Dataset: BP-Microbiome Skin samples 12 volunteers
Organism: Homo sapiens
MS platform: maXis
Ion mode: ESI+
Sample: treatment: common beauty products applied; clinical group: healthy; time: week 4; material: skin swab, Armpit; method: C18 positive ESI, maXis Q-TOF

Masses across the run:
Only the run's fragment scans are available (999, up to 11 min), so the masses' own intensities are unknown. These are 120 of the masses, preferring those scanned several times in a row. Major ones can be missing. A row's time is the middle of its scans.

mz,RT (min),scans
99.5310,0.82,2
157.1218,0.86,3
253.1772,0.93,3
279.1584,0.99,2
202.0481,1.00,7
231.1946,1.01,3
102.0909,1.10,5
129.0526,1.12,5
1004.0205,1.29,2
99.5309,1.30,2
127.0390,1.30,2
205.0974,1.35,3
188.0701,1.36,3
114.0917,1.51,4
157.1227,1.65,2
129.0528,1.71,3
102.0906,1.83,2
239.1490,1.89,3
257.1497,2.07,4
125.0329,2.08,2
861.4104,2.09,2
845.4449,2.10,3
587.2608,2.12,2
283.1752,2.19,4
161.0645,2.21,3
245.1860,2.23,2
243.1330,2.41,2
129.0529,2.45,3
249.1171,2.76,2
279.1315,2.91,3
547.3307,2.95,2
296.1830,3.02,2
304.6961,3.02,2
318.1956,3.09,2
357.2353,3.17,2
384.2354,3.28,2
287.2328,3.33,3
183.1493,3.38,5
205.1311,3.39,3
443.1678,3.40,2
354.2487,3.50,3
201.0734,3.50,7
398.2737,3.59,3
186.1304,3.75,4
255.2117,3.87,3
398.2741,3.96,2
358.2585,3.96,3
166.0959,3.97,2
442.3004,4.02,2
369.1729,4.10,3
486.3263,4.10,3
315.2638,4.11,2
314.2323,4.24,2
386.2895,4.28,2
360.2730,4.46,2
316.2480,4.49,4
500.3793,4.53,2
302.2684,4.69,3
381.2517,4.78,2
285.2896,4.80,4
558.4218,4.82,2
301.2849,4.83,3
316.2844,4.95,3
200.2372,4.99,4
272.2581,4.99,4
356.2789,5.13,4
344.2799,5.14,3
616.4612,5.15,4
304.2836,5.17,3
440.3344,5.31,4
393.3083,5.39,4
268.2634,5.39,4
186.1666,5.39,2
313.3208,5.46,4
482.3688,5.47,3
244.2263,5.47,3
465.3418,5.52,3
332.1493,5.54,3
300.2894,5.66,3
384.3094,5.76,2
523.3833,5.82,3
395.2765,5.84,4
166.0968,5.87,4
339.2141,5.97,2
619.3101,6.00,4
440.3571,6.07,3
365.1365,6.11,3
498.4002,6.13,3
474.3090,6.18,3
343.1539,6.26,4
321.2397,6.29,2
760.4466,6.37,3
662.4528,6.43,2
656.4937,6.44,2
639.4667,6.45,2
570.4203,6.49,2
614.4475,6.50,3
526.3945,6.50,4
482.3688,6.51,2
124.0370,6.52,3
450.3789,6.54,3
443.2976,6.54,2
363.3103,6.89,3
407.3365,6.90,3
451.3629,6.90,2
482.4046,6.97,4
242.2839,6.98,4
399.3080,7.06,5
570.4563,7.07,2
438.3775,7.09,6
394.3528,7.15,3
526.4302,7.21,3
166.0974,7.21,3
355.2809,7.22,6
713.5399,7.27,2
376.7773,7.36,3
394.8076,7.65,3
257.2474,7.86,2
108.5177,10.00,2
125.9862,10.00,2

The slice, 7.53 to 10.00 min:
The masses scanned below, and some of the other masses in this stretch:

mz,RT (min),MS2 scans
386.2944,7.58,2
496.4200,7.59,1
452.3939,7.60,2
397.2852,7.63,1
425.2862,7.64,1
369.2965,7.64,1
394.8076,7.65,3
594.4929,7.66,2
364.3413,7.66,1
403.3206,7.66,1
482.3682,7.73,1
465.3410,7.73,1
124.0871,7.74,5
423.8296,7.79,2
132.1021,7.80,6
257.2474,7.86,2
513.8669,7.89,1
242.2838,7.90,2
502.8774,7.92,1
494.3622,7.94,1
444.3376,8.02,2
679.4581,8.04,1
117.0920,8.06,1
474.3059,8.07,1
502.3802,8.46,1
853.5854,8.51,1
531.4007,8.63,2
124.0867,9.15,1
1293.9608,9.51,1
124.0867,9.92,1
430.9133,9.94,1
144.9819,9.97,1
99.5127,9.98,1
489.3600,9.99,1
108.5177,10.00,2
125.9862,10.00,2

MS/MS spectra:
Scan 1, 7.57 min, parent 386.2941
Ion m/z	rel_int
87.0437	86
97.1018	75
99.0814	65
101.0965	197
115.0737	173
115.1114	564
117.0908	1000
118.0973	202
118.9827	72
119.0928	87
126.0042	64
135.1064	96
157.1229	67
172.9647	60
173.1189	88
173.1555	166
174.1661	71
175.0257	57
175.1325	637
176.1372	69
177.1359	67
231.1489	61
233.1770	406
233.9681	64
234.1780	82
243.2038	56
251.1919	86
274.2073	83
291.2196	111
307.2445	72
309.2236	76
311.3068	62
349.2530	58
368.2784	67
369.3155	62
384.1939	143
By mass alone: 118.0973 C4H12N3O+, 99.0814 C6H11O+, 97.1018 C7H13+, 87.0437 C4H7O2+.

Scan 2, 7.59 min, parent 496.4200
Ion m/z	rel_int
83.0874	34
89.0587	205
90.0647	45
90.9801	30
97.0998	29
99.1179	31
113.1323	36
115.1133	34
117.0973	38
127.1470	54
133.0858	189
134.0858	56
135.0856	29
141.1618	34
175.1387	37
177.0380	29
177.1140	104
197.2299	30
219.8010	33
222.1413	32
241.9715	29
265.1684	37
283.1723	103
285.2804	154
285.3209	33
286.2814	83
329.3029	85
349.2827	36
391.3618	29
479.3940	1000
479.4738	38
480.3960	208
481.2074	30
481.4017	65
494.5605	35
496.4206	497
Tentatively 3,6,9,12,15,18-Hexaoxadotriacontan-1-ol, CCCCCCCCCCCCCCOCCOCCOCCOCCOCCOCCO or a related isomer (C26H54O7, [M+NH4]+). Class: Organooxygen compounds.
Peak formulas, by exact mass: 496.4206: C26H58NO7+ precursor | 479.3940: C26H55O7+ loss of NH3 | 283.1723: C12H27O7+ | 127.1470: C9H19+

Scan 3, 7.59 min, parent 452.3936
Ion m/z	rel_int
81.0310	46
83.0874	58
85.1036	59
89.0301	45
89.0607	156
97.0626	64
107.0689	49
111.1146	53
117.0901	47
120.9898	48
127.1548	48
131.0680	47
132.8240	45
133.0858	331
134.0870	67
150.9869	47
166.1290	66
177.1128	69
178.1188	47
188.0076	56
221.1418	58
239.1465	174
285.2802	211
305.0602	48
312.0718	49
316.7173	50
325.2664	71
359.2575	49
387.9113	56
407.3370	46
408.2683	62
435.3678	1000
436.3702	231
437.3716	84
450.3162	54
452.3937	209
Tentatively CCCCCCCCCCCCCCOCCOCCOCCOCCOCCO or a related isomer (C24H50O6, [M+NH4]+). This scan alone may not settle the call.
Peak formulas, by exact mass: 452.3937: C24H54NO6+ precursor | 435.3678: C24H51O6+ loss of NH3 | 407.3370: C22H47O6+ loss of C2H7N | 239.1465: C10H23O6+ | 117.0901: C6H13O2+ | 107.0689: C4H11O3+

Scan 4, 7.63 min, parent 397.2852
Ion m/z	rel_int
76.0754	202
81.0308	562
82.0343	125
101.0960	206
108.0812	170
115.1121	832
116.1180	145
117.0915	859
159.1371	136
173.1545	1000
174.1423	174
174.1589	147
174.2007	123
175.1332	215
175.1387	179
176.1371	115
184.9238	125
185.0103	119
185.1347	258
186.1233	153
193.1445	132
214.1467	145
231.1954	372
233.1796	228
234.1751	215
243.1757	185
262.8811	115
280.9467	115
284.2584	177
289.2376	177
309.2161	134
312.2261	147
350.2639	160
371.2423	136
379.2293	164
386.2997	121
By mass alone: 108.0812 C7H10N+, 76.0754 C3H10NO+.

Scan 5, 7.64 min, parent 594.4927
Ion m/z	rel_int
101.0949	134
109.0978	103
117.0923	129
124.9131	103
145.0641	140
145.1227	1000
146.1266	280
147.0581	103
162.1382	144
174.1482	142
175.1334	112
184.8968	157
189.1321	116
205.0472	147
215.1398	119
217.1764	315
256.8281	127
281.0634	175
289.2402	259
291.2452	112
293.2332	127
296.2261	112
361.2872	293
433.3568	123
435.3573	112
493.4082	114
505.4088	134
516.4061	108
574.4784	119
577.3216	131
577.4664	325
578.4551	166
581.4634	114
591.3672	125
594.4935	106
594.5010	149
The ion is C32H68NO8+. This scan alone may not settle the call.

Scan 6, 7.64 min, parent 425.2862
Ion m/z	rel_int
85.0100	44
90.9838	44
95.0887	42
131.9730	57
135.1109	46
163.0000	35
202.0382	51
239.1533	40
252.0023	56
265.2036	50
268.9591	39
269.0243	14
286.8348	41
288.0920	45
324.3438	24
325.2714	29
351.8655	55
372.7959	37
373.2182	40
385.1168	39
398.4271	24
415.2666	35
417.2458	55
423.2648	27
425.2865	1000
Ion formula probably C22H42NaO6+. This ion alone may not settle the call.

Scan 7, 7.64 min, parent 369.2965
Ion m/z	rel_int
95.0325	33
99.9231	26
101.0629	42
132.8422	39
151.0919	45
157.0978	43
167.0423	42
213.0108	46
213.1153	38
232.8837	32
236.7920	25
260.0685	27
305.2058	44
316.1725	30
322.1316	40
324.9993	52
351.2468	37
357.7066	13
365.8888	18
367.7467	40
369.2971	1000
Ion formula probably C20H42NaO4+. This ion alone may not settle the call.

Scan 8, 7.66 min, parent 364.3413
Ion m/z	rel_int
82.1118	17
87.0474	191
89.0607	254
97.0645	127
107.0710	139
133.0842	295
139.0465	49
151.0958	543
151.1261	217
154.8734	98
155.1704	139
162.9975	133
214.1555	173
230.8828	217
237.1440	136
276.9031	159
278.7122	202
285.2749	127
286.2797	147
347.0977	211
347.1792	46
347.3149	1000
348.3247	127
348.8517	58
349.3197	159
Ion formula probably C20H46NO4+. This scan alone may not settle the call.

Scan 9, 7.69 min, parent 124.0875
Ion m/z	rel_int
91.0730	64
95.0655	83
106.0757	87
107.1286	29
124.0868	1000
Ion formula probably C6H10N3+. This scan alone may not settle the call.

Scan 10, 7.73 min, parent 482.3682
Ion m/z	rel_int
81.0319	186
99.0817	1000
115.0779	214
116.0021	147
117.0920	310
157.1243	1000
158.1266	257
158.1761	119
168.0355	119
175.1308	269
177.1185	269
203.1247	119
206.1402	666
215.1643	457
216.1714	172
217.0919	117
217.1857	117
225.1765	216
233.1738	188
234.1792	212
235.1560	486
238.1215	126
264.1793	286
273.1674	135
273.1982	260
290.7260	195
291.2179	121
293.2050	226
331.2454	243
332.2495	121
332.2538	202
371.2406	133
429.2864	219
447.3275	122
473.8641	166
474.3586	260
Ion formula probably C24H52NO8+. This ion alone may not settle the call. Much of the strong signal is not assigned to this ion.

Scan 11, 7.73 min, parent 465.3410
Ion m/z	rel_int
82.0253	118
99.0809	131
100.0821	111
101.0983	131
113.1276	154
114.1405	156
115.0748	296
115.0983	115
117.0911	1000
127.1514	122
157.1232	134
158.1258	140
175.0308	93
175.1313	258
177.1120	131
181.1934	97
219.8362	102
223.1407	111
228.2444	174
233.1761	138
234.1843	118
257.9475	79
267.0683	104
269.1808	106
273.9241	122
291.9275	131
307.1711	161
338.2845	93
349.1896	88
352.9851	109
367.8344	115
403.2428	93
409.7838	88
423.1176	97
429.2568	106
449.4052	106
Ion formula probably C24H49O8+.
Chance of each structure: 0.14 PPG (8), CC(O)COC(C)COC(C)COC(C)COC(C)COC(C)COC(C)COC(C)CO as [M+H-H2O]+ | 0.08 1,5,9,13,17,21,25,29-octaoxacyclodotriacontane, C1COCCCOCCCOCCCOCCCOCCCOCCCOCCCOC1 as [M+H]+ | 0.03 CCC(C)(C)C(=O)OCC(C)OCC(C)OCC(C)OCC(C)OCC(C)OCC(C)O as [M+H]+ | 0.75 other
Peak formulas, by exact mass: 233.1761: C12H25O4+ | 181.1934: C13H25+ | 177.1120: C8H17O4+ | 175.1313: C9H19O3+ | 157.1232: C9H17O2+ | 117.0911: C6H13O2+ | 115.0748: C6H11O2+ | 99.0809: C6H11O+

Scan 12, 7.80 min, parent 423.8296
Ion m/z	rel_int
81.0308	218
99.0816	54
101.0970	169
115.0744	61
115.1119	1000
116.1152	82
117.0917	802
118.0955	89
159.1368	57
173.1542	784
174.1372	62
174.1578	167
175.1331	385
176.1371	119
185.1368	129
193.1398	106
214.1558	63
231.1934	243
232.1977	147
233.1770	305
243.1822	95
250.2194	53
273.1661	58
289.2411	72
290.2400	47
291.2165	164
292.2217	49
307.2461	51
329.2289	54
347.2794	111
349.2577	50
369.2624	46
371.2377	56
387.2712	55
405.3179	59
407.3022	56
By mass alone: 101.0970 C6H13O+, 99.0816 C6H11O+.

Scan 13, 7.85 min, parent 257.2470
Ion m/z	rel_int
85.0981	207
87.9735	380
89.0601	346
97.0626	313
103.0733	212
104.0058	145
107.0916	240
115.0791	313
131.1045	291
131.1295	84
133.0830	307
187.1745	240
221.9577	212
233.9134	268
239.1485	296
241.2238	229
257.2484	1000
Ion formula probably C16H33O2+. This scan alone may not settle the call. Much of the strong signal is not assigned to this ion.

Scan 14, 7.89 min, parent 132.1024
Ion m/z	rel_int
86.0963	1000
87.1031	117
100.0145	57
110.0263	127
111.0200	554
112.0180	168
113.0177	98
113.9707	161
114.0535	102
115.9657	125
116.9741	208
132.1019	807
The ion is C6H14NO2+. This scan alone may not settle the call.

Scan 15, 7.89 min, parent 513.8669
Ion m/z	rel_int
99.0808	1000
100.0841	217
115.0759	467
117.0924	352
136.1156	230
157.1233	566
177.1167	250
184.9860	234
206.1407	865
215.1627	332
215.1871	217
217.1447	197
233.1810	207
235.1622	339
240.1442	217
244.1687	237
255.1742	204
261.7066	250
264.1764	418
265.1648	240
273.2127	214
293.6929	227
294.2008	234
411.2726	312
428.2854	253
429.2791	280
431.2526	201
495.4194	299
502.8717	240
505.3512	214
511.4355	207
By mass alone: 157.1233 C9H17O2+, 117.0924 C6H13O2+.

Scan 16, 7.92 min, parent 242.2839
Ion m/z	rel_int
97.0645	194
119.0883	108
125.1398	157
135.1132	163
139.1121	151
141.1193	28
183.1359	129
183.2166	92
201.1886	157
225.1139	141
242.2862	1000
Ion formula probably C16H36N+.

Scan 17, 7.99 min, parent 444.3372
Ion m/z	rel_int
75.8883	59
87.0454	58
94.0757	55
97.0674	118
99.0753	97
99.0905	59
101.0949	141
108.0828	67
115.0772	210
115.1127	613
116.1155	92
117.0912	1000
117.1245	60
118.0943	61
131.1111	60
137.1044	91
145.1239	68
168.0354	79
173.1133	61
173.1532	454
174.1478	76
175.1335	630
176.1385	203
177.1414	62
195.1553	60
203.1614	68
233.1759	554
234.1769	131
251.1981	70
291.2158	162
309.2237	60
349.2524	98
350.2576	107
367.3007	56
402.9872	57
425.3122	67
By mass alone: 115.1127 C7H15O+, 99.0905 C5H11N2+, 87.0454 C4H7O2+.

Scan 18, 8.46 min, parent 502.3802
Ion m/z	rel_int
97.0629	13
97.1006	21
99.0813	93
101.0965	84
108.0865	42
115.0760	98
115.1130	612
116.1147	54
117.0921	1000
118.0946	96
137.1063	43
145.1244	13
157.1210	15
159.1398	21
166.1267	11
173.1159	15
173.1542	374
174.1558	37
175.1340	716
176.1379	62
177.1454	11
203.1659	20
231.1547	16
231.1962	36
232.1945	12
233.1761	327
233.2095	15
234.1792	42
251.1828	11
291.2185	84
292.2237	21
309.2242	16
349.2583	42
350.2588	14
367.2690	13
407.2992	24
By mass alone: 117.0921 C6H13O2+, 115.1130 C7H15O+, 99.0813 C6H11O+.

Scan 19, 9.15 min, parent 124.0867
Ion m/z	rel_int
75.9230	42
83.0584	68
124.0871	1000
Ion formula probably C6H10N3+. This scan alone may not settle the call.

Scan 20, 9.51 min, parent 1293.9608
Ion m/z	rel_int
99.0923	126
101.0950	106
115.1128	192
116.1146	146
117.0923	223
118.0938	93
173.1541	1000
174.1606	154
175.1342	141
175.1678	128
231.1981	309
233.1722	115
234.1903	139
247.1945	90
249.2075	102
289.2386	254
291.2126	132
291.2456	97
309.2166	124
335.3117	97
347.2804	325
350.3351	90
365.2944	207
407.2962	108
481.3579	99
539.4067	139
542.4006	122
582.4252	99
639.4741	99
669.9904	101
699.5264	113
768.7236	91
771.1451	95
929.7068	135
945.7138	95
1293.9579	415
By mass alone: 174.1606 C8H20N3O+, 117.0923 C6H13O2+, 115.1128 C7H15O+, 99.0923 C5H11N2+.

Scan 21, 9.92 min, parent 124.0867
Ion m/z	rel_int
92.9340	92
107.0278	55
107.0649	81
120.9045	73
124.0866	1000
Ion formula probably C6H10N3+.

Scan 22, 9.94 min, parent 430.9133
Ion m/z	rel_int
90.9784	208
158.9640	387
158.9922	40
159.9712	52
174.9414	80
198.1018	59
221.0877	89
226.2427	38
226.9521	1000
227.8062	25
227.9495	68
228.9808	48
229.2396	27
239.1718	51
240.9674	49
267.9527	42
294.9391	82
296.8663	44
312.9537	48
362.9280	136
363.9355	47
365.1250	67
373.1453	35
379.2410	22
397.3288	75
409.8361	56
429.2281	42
Likely salt cluster ion.

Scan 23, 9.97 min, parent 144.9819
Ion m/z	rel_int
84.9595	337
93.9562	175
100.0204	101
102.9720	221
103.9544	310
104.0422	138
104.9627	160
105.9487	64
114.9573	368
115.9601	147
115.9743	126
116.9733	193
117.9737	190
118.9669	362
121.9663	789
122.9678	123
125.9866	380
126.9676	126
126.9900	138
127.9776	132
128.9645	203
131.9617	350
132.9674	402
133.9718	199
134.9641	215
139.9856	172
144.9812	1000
Neutral losses: C2H2O to 102.9720, C2H4O2 to 84.9595.

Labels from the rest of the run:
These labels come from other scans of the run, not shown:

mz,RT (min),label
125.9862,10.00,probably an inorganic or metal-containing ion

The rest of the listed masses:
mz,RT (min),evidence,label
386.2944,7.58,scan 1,unknown
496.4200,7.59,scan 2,"tentatively 3,6,9,12,15,18-Hexaoxadotriacontan-1-ol or an isomer, C26H54O7 [M+NH4]+, usually a lab contaminant"
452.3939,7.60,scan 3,"tentatively CCCCCCCCCCCCCCOCCOCCOCCOCCOCCO or an isomer, C24H50O6 [M+NH4]+, usually a lab contaminant"
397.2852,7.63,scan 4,unknown
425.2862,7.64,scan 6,tentatively C22H42NaO6+
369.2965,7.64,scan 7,tentatively C20H42NaO4+
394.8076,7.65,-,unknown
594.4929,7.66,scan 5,probably C32H68NO8+
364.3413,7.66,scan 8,tentatively C20H46NO4+
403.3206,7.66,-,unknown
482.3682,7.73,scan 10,tentatively C24H52NO8+ (the spectrum may be mixed)
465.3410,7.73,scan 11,tentatively C24H49O8+
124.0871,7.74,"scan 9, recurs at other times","tentatively C6H10N3+ (perhaps background, or a peak's tail)"
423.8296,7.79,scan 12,unknown
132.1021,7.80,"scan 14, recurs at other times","probably C6H14NO2+ (perhaps background, or a peak's tail)"
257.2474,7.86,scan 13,tentatively C16H33O2+ (the spectrum may be mixed)
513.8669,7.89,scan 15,unknown
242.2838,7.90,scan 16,tentatively C16H36N+
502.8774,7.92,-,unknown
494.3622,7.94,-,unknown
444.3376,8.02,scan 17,unknown
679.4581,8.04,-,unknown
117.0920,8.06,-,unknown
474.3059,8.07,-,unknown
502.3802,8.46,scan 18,unknown
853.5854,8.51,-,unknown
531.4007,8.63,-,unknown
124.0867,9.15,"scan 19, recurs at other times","tentatively C6H10N3+ (perhaps background, or a peak's tail)"
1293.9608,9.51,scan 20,unknown
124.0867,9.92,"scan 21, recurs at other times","tentatively C6H10N3+ (perhaps background, or a peak's tail)"
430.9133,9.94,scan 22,probably a salt cluster ion
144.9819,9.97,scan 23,unknown
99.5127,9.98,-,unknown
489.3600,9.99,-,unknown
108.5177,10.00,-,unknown